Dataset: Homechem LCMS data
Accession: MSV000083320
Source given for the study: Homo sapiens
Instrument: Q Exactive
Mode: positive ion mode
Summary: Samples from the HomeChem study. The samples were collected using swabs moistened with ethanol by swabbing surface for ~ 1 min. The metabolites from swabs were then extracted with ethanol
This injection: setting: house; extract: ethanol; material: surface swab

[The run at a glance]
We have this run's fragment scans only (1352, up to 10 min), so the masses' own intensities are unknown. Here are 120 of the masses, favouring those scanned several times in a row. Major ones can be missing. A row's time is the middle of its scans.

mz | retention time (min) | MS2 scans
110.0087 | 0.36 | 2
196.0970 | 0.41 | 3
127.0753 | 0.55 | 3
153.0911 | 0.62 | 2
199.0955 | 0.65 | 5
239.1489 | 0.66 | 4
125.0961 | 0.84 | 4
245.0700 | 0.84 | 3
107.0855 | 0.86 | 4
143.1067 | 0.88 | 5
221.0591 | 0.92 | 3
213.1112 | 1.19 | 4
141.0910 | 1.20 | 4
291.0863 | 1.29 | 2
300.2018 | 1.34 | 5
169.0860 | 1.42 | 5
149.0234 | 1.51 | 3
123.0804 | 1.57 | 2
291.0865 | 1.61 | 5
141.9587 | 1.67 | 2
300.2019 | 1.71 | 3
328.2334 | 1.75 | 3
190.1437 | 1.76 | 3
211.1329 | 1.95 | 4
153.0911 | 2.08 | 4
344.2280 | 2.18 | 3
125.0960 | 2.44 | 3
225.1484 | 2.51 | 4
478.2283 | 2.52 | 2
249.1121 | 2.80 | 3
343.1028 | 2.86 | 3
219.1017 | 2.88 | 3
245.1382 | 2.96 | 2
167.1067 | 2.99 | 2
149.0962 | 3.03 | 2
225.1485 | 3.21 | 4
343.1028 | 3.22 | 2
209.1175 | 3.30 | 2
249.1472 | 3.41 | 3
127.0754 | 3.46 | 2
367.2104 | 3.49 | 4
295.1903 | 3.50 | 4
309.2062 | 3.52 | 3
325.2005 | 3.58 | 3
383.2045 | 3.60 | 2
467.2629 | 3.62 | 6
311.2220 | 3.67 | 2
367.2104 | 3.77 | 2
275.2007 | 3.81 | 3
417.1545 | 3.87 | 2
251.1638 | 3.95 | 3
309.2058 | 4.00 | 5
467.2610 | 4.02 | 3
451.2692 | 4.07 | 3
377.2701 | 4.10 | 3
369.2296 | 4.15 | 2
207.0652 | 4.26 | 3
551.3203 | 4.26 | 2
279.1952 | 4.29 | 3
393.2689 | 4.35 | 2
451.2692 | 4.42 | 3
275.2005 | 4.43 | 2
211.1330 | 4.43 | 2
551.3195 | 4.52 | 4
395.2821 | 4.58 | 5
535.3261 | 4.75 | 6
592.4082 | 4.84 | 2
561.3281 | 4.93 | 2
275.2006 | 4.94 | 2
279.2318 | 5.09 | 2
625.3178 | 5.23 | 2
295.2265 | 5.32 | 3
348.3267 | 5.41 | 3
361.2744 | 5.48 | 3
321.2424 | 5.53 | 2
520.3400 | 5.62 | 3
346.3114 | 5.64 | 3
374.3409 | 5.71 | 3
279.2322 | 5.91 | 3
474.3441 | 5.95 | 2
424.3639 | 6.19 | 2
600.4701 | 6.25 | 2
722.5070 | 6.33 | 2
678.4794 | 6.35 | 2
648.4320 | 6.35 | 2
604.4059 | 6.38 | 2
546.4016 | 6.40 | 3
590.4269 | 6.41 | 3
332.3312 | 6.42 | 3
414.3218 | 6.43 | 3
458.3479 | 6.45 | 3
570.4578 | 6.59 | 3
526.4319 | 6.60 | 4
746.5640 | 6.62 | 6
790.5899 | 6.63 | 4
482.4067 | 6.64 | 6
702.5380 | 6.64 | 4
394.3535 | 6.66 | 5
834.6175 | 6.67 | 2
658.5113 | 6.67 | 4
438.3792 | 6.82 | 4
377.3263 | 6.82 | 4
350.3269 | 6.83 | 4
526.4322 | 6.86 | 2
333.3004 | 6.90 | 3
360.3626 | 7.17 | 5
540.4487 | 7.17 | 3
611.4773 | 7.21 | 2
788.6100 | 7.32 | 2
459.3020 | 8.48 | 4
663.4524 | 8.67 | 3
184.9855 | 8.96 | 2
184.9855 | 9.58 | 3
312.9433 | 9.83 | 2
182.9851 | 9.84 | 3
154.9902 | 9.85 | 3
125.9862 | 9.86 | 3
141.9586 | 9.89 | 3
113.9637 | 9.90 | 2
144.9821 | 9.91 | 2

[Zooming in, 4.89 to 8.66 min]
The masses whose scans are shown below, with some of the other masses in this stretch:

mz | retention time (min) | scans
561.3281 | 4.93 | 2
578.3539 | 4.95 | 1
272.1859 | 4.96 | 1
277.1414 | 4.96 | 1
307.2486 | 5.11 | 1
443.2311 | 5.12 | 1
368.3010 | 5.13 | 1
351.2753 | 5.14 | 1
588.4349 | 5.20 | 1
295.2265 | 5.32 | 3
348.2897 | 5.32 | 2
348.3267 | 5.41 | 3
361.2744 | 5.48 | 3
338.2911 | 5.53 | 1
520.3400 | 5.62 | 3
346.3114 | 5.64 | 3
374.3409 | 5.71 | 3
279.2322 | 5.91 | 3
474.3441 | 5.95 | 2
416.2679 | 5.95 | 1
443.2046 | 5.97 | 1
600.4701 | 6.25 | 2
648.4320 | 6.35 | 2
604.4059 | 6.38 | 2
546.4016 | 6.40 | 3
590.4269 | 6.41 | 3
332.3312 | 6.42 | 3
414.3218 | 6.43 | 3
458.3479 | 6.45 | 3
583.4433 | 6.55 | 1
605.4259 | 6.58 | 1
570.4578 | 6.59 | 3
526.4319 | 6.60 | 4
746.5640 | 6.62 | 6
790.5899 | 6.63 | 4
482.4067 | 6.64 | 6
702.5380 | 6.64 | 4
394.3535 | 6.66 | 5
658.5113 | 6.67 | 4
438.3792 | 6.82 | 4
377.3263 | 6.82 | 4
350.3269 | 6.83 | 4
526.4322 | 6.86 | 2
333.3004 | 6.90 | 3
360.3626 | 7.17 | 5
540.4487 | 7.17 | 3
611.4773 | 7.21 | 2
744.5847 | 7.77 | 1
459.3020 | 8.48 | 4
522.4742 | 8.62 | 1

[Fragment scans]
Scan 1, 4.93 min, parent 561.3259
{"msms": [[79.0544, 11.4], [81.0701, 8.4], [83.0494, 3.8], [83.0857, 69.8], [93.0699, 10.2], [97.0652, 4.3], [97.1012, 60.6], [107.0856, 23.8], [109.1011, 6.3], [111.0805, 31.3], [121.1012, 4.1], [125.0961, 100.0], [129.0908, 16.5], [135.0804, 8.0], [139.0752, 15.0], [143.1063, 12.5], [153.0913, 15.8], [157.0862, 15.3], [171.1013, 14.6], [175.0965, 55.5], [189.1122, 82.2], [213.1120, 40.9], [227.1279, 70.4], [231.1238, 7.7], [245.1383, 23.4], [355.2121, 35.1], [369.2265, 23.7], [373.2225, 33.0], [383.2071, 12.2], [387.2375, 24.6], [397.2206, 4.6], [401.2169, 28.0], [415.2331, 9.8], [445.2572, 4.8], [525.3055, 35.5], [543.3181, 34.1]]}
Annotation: Best ion formula, uncertain: C28H49O11+.
Annotated peaks:
- 543.3181 C28H47O10+
- 525.3055 C28H45O9+
- 445.2572 C26H37O6+
- 415.2331 C21H35O8+
- 401.2169 C20H33O8+
- 387.2375 C20H35O7+
- 383.2071 C20H31O7+
- 373.2225 C19H33O7+
- 369.2265 C20H33O6+
- 355.2121 C19H31O6+
- 245.1383 C12H21O5+
- 227.1279 C12H19O4+
- 213.1120 C11H17O4+
- 189.1122 C9H17O4+
- 175.0965 C8H15O4+
- 171.1013 C9H15O3+
- 157.0862 C8H13O3+
- 153.0913 C9H13O2+
- 143.1063 C8H15O2+
- 139.0752 C8H11O2+
- 135.0804 C9H11O+
- 129.0908 C7H13O2+
- 125.0961 C8H13O+
- 121.1012 C9H13+
- 111.0805 C7H11O+
- 109.1011 C8H13+
- 107.0856 C8H11+
- 97.1012 C7H13+
- 97.0652 C6H9O+
- 93.0699 C7H9+
- 83.0857 C6H11+
- 81.0701 C6H9+
- 79.0544 C6H7+

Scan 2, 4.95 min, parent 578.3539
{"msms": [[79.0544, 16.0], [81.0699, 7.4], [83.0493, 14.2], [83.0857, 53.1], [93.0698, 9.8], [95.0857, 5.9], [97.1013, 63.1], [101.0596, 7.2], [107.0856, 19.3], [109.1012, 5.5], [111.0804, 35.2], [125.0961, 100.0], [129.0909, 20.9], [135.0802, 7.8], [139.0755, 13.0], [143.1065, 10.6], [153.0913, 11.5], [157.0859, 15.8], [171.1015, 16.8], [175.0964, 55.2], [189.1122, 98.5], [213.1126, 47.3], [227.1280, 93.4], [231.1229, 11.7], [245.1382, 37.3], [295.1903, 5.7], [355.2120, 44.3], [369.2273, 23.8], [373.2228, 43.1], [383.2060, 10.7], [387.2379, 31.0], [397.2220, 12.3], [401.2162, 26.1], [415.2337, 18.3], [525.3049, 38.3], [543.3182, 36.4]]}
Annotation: Best ion formula, uncertain: C28H52NO11+.
Annotated peaks:
- 543.3182 C28H47O10+
- 525.3049 C28H45O9+
- 415.2337 C21H35O8+
- 401.2162 C20H33O8+
- 387.2379 C20H35O7+
- 373.2228 C19H33O7+
- 369.2273 C20H33O6+
- 355.2120 C19H31O6+
- 295.1903 C17H27O4+
- 245.1382 C12H21O5+
- 231.1229 C11H19O5+
- 227.1280 C12H19O4+
- 213.1126 C11H17O4+
- 189.1122 C9H17O4+
- 175.0964 C8H15O4+
- 171.1015 C9H15O3+
- 157.0859 C8H13O3+
- 153.0913 C9H13O2+
- 143.1065 C8H15O2+
- 139.0755 C8H11O2+
- 135.0802 C9H11O+
- 129.0909 C7H13O2+
- 125.0961 C8H13O+
- 111.0804 C7H11O+
- 109.1012 C8H13+
- 107.0856 C8H11+
- 101.0596 C5H9O2+
- 97.1013 C7H13+
- 95.0857 C7H11+
- 93.0698 C7H9+
- 83.0857 C6H11+
- 83.0493 C5H7O+
- 81.0699 C6H9+
- 79.0544 C6H7+

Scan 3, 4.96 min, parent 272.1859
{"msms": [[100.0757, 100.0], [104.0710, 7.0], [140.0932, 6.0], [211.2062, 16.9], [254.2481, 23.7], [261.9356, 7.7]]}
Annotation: Best ion formula, uncertain: C14H26NO4+.
Annotated peaks:
- 104.0710 C4H10NO2+
- 100.0757 C5H10NO+

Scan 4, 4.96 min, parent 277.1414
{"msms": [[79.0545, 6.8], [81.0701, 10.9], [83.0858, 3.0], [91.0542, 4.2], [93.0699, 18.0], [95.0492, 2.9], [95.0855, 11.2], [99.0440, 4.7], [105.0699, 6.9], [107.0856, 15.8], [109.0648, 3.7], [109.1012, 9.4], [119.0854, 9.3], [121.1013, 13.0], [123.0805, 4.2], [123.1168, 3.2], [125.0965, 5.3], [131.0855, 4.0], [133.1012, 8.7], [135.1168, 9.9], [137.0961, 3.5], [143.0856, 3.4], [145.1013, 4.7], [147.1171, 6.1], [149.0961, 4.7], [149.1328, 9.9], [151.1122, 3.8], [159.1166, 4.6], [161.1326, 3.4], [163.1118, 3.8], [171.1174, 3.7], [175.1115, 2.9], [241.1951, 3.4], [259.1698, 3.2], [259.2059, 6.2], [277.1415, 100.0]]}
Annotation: C14H22NaO4+; most likely C14H22O4 as [M+Na]+. No structure assigned.
Annotated peaks:
- 277.1415 C14H22NaO4+ (precursor)
- 175.1115 C12H15O+
- 171.1174 C13H15+
- 163.1118 C11H15O+
- 161.1326 C12H17+
- 159.1166 C12H15+
- 151.1122 C10H15O+
- 149.1328 C11H17+
- 149.0961 C10H13O+
- 147.1171 C11H15+
- 145.1013 C11H13+
- 143.0856 C11H11+
- 137.0961 C9H13O+
- 135.1168 C10H15+
- 133.1012 C10H13+
- 131.0855 C10H11+
- 125.0965 C8H13O+
- 123.1168 C9H15+
- 123.0805 C8H11O+
- 121.1013 C9H13+
- 119.0854 C9H11+
- 109.1012 C8H13+
- 109.0648 C7H9O+
- 107.0856 C8H11+
- 105.0699 C8H9+
- 99.0440 C5H7O2+
- 95.0855 C7H11+
- 95.0492 C6H7O+
- 93.0699 C7H9+
- 91.0542 C7H7+
- 83.0858 C6H11+
- 81.0701 C6H9+
- 79.0545 C6H7+

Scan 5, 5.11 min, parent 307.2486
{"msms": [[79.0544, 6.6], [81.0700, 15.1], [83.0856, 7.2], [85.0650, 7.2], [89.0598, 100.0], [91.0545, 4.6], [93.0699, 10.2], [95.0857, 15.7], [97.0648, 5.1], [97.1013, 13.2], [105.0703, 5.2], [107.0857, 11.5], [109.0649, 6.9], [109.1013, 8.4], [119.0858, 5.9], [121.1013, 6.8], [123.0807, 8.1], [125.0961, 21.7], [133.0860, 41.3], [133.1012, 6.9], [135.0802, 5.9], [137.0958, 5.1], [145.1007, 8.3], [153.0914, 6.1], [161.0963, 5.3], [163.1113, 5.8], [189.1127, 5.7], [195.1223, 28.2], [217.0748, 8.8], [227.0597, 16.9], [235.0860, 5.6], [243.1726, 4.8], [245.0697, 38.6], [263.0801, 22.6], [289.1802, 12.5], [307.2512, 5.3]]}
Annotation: C16H35O5+; most likely C16H34O5 as [M+H]+. No structure assigned.
Annotated peaks:
- 307.2512 C16H35O5+ (precursor)
- 195.1223 C8H19O5+
- 163.1113 C11H15O+
- 153.0914 C9H13O2+
- 145.1007 C11H13+
- 137.0958 C9H13O+
- 135.0802 C9H11O+
- 133.1012 C10H13+
- 133.0860 C6H13O3+
- 125.0961 C8H13O+
- 123.0807 C8H11O+
- 121.1013 C9H13+
- 119.0858 C9H11+
- 109.1013 C8H13+
- 109.0649 C7H9O+
- 107.0857 C8H11+
- 105.0703 C8H9+
- 97.1013 C7H13+
- 97.0648 C6H9O+
- 95.0857 C7H11+
- 93.0699 C7H9+
- 91.0545 C7H7+
- 89.0598 C4H9O2+
- 85.0650 C5H9O+
- 83.0856 C6H11+
- 81.0700 C6H9+
- 79.0544 C6H7+
Chance of each structure for C16H34O5 [M+H]+:
- CCCCCCCCOCCOCCOCCOCCO: 0.34
- not listed: 0.66

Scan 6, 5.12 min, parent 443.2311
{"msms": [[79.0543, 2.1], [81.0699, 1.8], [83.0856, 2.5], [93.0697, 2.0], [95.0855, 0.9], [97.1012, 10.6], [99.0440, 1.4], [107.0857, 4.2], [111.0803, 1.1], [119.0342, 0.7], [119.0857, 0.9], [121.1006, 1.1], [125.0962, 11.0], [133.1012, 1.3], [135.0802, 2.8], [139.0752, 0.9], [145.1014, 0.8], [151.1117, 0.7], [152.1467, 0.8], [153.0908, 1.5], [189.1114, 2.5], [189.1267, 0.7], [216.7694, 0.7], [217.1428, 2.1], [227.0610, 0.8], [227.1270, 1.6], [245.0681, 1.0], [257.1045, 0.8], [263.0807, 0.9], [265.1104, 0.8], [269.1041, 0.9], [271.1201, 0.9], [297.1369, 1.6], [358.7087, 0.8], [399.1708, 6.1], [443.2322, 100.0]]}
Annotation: By mass alone: 151.1117 C10H15O+, 145.1014 C11H13+, 135.0802 C9H11O+, 133.1012 C10H13+, 125.0962 C8H13O+, 119.0857 C9H11+, 119.0342 C4H7O4+, 111.0803 C7H11O+, 107.0857 C8H11+, 99.0440 C5H7O2+, 97.1012 C7H13+, 95.0855 C7H11+, 93.0697 C7H9+, 83.0856 C6H11+, 81.0699 C6H9+, 79.0543 C6H7+.

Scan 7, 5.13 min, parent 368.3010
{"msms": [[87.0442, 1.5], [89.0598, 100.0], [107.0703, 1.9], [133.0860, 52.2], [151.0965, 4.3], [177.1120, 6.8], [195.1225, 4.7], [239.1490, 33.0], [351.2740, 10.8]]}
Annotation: [M+NH4]+ of C18H38O6, probably 3,6,9,12,15-Pentaoxatricosan-1-ol, CCCCCCCCOCCOCCOCCOCCOCCO. Likely class: Organooxygen compounds.
Annotated peaks:
- 351.2740 C18H39O6+
- 239.1490 C10H23O6+
- 195.1225 C8H19O5+
- 177.1120 C8H17O4+
- 151.0965 C6H15O4+
- 133.0860 C6H13O3+
- 89.0598 C4H9O2+
Chance of each structure for C18H38O6 [M+NH4]+:
- 3,6,9,12,15-Pentaoxatricosan-1-ol, CCCCCCCCOCCOCCOCCOCCOCCO: 0.71
- not listed: 0.29

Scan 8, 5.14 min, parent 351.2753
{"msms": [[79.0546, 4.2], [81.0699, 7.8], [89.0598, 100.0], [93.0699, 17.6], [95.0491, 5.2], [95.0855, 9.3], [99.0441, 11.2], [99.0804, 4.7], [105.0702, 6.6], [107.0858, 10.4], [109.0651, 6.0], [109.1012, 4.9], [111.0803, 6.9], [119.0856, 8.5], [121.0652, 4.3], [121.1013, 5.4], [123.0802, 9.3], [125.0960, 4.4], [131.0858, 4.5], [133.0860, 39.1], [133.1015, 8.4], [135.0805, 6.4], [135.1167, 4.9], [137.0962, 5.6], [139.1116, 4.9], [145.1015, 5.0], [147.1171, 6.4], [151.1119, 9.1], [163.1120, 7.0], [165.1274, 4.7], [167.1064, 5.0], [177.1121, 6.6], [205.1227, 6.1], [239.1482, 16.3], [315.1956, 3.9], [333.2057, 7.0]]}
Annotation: Elutes with scan 7, and together they fit one molecule, C18H38O6, as [M+NH4]+ there and [M+H]+ here. Without that clue: By mass alone: 151.1119 C10H15O+, 147.1171 C11H15+, 137.0962 C9H13O+, 135.0805 C9H11O+, 133.1015 C10H13+, 133.0860 C6H13O3+, 123.0802 C8H11O+, 121.1013 C9H13+, 119.0856 C9H11+, 111.0803 C7H11O+, 109.0651 C7H9O+, 107.0858 C8H11+, 105.0702 C8H9+, 99.0441 C5H7O2+, 95.0855 C7H11+, 95.0491 C6H7O+, 93.0699 C7H9+, 89.0598 C4H9O2+, 81.0699 C6H9+. Possible markers: 133.0860 (polyethylene glycol unit), 89.0598 (polyethylene glycol unit). Candidate ion formulas, none certain: C18H39O6+ 0.33.

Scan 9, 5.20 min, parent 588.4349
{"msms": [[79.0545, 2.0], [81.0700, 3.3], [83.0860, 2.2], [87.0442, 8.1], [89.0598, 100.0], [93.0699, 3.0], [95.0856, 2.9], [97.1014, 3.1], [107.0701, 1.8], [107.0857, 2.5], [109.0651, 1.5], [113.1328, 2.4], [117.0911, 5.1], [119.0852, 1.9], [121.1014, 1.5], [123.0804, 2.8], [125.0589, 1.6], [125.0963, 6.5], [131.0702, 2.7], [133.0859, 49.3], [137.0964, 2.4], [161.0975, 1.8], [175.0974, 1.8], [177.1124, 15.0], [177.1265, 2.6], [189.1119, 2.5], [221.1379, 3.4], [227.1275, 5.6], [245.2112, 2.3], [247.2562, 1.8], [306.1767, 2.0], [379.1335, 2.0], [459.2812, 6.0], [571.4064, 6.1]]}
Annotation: C28H62NO11+; most likely C28H58O11 as [M+NH4]+. No structure assigned. Likely class: Organooxygen compounds.
Annotated peaks:
- 571.4064 C28H59O11+
- 459.2812 C20H43O11+
- 227.1275 C12H19O4+
- 177.1124 C8H17O4+
- 133.0859 C6H13O3+
- 125.0963 C8H13O+
- 117.0911 C6H13O2+
- 89.0598 C4H9O2+
- 87.0442 C4H7O2+
Chance of each structure for C28H58O11 [M+NH4]+:
- CCCCCCCCOCCOCCOCCOCCOCCOCCOCCOCCOCCOCCO: 0.44
- not listed: 0.56

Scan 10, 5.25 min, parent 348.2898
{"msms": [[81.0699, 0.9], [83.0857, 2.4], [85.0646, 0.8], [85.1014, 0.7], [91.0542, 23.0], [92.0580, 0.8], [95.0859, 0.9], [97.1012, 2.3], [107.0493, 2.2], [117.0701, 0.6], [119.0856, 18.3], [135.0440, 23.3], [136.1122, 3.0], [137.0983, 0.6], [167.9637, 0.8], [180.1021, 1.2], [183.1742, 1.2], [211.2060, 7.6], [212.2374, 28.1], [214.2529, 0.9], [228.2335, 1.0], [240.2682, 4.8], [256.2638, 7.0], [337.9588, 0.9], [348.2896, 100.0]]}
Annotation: The ion is C22H38NO2+.
Annotated peaks:
- 348.2896 C22H38NO2+ (precursor)
- 256.2638 C16H34NO+
- 240.2682 C16H34N+
- 212.2374 C14H30N+
- 211.2060 C14H27O+
- 183.1742 C12H23O+
- 180.1021 C10H14NO2+
- 136.1122 C9H14N+
- 135.0440 C8H7O2+
- 119.0856 C9H11+
- 107.0493 C7H7O+
- 97.1012 C7H13+
- 91.0542 C7H7+
- 83.0857 C6H11+
Chance of each structure:
- CCCCCCCCCCCC[N+](C)(C)C(C(=O)O)c1ccccc1 as [M]+ (in silico): 0.09
- (4-carboxyphenyl)methyl-dodecyl-dimethylazanium, CCCCCCCCCCCC[N+](C)(C)Cc1ccc(C(=O)[O-])cc1 as [M]+: 0.04
- not listed: 0.87

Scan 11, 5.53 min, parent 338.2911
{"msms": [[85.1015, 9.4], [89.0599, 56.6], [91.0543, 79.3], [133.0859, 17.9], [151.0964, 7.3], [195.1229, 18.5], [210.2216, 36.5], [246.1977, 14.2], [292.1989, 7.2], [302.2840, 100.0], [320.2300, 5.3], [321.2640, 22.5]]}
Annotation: The ion is C17H40NO5+. Likely class: Organooxygen compounds.
Annotated peaks:
- 321.2640 C17H37O5+
- 210.2216 C14H28N+
- 195.1229 C8H19O5+
- 151.0964 C6H15O4+
- 91.0543 C7H7+
- 85.1015 C6H13+

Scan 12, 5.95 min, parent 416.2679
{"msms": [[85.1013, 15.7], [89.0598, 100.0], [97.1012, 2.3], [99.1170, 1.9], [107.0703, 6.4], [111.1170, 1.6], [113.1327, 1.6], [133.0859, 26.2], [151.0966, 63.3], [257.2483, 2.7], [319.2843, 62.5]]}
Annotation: Likely 2-[2-(2-dodecoxyethoxy)ethoxy]ethyl hydrogen sulfate, CCCCCCCCCCCCOCCOCCOCCOS(=O)(=O)O or a close isomer (C18H38O7S, [M+NH4]+). Likely class: Organic sulfuric acids and derivatives.
Annotated peaks:
- 319.2843 C18H39O4+
- 151.0966 C6H15O4+
- 133.0859 C6H13O3+
- 107.0703 C4H11O3+
- 89.0598 C4H9O2+
- 85.1013 C6H13+

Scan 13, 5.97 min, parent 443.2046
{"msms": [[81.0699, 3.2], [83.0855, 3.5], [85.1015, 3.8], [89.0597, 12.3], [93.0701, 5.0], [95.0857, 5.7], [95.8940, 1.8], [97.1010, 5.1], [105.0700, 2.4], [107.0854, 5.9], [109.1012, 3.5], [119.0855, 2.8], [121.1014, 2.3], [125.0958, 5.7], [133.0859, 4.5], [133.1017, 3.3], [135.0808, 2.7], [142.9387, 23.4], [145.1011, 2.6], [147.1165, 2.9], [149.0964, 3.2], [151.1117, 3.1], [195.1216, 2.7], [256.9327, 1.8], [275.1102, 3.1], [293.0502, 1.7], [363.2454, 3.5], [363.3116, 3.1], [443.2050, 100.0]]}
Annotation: Elutes with scan 12, and the two masses fit one molecule, C18H38O7S, as [M+NH4]+ there and [M+2Na-H]+ here. Going by this scan only: By mass alone: 151.1117 C10H15O+, 149.0964 C10H13O+, 147.1165 C11H15+, 145.1011 C11H13+, 135.0808 C9H11O+, 133.1017 C10H13+, 133.0859 C6H13O3+, 125.0958 C8H13O+, 121.1014 C9H13+, 119.0855 C9H11+, 109.1012 C8H13+, 107.0854 C8H11+, 105.0700 C8H9+, 97.1010 C7H13+, 95.0857 C7H11+, 93.0701 C7H9+, 89.0597 C4H9O2+, 85.1015 C6H13+, 83.0855 C6H11+, 81.0699 C6H9+. Possible markers: 133.0859 (polyethylene glycol unit), 89.0597 (polyethylene glycol unit).

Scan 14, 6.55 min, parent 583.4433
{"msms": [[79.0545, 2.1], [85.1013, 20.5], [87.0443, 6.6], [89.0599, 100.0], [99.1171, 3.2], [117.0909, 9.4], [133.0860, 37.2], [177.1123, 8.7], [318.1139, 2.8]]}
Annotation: Polidocanol, CCCCCCCCCCCCOCCOCCOCCOCCOCCOCCOCCOCCOCCO or a close isomer (C30H62O10, [M+H]+). Likely class: Organooxygen compounds.
Annotated peaks:
- 177.1123 C8H17O4+
- 133.0860 C6H13O3+
- 117.0909 C6H13O2+
- 89.0599 C4H9O2+
- 87.0443 C4H7O2+
- 85.1013 C6H13+

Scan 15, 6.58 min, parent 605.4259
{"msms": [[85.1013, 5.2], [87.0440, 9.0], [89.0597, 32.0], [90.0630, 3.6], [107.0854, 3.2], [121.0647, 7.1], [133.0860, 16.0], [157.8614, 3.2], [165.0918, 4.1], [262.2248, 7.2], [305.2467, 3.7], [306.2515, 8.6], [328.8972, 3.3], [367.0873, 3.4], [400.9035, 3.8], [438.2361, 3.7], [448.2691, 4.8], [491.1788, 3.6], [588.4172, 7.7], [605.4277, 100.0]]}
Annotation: Elutes with scan 14, and the two masses fit one molecule, C30H62O10, as [M+H]+ there and [M+Na]+ here. Going by this scan only: By mass alone: 133.0860 C6H13O3+, 121.0647 C8H9O+, 107.0854 C8H11+, 89.0597 C4H9O2+, 87.0440 C4H7O2+, 85.1013 C6H13+. Possible markers: 133.0860 (polyethylene glycol unit), 89.0597 (polyethylene glycol unit).

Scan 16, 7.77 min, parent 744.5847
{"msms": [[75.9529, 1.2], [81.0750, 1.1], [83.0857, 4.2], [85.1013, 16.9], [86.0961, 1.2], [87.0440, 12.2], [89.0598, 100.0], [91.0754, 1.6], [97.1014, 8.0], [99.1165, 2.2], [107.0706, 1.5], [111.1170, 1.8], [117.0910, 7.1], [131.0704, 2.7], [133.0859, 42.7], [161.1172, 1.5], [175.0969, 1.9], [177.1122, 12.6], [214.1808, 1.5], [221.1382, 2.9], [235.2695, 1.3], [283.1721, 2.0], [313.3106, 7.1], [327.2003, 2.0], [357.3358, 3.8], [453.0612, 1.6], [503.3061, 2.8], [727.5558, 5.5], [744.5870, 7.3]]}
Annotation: C38H82NO12+; most likely C38H78O12 as [M+NH4]+. No structure assigned. Likely class: Organooxygen compounds.
Annotated peaks:
- 744.5870 C38H82NO12+ (precursor)
- 727.5558 C38H79O12+
- 313.3106 C20H41O2+
- 177.1122 C8H17O4+
- 133.0859 C6H13O3+
- 117.0910 C6H13O2+
- 97.1014 C7H13+
- 89.0598 C4H9O2+
- 87.0440 C4H7O2+
- 85.1013 C6H13+
- 83.0857 C6H11+
Chance of each structure for C38H78O12 [M+NH4]+:
- CCCCCCCCCCCCCCCCOCCOCCOCCOCCOCCOCCOCCOCCOCCOCCOCCO: 0.44
- not listed: 0.56

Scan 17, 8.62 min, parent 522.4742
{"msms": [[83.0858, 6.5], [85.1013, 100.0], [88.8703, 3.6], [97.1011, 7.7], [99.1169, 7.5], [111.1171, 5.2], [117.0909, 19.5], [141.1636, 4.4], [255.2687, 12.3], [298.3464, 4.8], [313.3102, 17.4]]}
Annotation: C29H64NO6+; most likely C29H60O6 as [M+NH4]+. No structure assigned. Likely class: Organooxygen compounds.
Annotated peaks:
- 298.3464 C20H44N+
- 255.2687 C17H35O+
- 141.1636 C10H21+
- 117.0909 C6H13O2+
- 111.1171 C8H15+
- 99.1169 C7H15+
- 97.1011 C7H13+
- 85.1013 C6H13+
- 83.0858 C6H11+
Chance of each structure for C29H60O6 [M+NH4]+:
- CCCCCCCCCCCCCCOCC(C)OCC(C)OCC(C)OCC(C)OCC(C)O (in silico): 0.21
- not listed: 0.79

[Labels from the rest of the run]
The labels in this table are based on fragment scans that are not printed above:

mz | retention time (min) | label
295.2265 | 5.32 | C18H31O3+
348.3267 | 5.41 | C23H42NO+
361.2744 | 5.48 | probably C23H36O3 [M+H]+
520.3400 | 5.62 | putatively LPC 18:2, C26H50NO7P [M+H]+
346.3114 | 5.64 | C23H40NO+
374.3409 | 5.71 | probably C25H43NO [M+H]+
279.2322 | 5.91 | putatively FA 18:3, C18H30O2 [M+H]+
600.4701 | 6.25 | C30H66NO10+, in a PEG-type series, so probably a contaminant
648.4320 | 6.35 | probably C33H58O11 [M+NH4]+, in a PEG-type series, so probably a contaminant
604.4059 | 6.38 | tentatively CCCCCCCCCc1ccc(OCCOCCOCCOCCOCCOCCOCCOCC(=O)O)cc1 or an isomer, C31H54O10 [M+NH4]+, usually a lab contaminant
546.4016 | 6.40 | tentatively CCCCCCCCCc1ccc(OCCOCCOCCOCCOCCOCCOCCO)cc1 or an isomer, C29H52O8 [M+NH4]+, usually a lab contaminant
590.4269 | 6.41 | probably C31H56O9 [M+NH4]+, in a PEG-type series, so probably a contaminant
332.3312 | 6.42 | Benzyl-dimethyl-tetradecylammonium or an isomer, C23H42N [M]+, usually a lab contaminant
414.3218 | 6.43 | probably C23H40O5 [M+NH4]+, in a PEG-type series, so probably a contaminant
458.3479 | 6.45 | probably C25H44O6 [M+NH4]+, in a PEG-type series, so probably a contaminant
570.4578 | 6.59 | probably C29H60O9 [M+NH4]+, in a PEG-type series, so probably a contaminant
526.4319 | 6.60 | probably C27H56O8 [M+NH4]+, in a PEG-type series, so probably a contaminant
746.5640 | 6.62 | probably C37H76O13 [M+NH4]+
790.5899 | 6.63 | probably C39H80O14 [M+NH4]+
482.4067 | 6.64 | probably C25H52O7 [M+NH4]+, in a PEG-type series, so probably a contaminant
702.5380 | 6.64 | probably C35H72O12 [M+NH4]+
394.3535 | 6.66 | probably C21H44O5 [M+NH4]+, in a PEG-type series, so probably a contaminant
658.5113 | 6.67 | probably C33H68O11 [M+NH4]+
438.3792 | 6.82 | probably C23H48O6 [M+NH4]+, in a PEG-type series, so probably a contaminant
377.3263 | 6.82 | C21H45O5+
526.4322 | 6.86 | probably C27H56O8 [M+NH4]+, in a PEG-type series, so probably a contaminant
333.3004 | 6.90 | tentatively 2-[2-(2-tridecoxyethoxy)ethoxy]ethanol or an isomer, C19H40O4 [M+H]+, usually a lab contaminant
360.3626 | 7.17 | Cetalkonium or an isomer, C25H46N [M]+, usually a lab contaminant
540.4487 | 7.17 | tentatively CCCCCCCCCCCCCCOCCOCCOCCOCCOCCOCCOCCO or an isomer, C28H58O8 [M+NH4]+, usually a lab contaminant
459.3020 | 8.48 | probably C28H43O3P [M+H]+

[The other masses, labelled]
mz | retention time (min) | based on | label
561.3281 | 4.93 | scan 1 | tentatively C28H49O11+
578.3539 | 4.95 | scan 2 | tentatively C28H52NO11+
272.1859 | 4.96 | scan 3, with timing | probably [M+NH4]+ of the molecule that gives 277.1414 (C14H22O4)
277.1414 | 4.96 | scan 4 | probably C14H22O4 [M+Na]+
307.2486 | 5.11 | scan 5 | probably C16H34O5 [M+H]+
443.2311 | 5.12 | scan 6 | unassigned
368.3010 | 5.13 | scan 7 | likely 3,6,9,12,15-Pentaoxatricosan-1-ol, C18H38O6 [M+NH4]+, usually a lab contaminant
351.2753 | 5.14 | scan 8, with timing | probably [M+H]+ of the molecule that gives 368.3010 (likely 3,6,9,12,15-Pentaoxatricosan-1-ol), usually a lab contaminant
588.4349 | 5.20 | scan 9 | probably C28H58O11 [M+NH4]+, in a PEG-type series, so probably a contaminant
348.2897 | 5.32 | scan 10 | C22H38NO2+
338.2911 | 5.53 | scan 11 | C17H40NO5+, in a PEG-type series, so probably a contaminant
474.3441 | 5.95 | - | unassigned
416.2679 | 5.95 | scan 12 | likely 2-[2-(2-dodecoxyethoxy)ethoxy]ethyl hydrogen sulfate or an isomer, C18H38O7S [M+NH4]+, usually a lab contaminant
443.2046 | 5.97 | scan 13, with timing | probably [M+2Na-H]+ of the molecule that gives 416.2679 (C18H38O7S), usually a lab contaminant
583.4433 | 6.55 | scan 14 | Polidocanol or an isomer, C30H62O10 [M+H]+, usually a lab contaminant
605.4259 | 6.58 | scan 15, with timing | probably [M+Na]+ of the molecule that gives 583.4433 (Polidocanol or an isomer), usually a lab contaminant
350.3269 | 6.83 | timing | probably [M+NH4]+ of the molecule that gives 333.3004 (tentatively 2-[2-(2-tridecoxyethoxy)ethoxy]ethanol or an isomer), usually a lab contaminant
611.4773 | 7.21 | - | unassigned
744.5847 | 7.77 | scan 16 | probably C38H78O12 [M+NH4]+, in a PEG-type series, so probably a contaminant
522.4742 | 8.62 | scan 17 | probably C29H60O6 [M+NH4]+

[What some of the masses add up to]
- At 4.96 min, 2 masses probably come from one molecule, C14H22O4: 277.1414 [M+Na]+ and 272.1859 [M+NH4]+.
- At 5.13 min, 2 masses probably come from one molecule, likely 3,6,9,12,15-Pentaoxatricosan-1-ol (C18H38O6), usually a lab contaminant: 368.3010 [M+NH4]+ and 351.2753 [M+H]+.
- At 5.95 min, 2 masses probably come from one molecule, likely 2-[2-(2-dodecoxyethoxy)ethoxy]ethyl hydrogen sulfate or an isomer (C18H38O7S), usually a lab contaminant: 416.2679 [M+NH4]+ and 443.2046 [M+2Na-H]+.
- At 6.55 min, 2 masses probably come from one molecule, Polidocanol or an isomer (C30H62O10), usually a lab contaminant: 583.4433 [M+H]+ and 605.4259 [M+Na]+.
- At 6.90 min, 2 masses probably come from one molecule, tentatively 2-[2-(2-tridecoxyethoxy)ethoxy]ethanol or an isomer (C19H40O4), usually a lab contaminant: 333.3004 [M+H]+ and 350.3269 [M+NH4]+.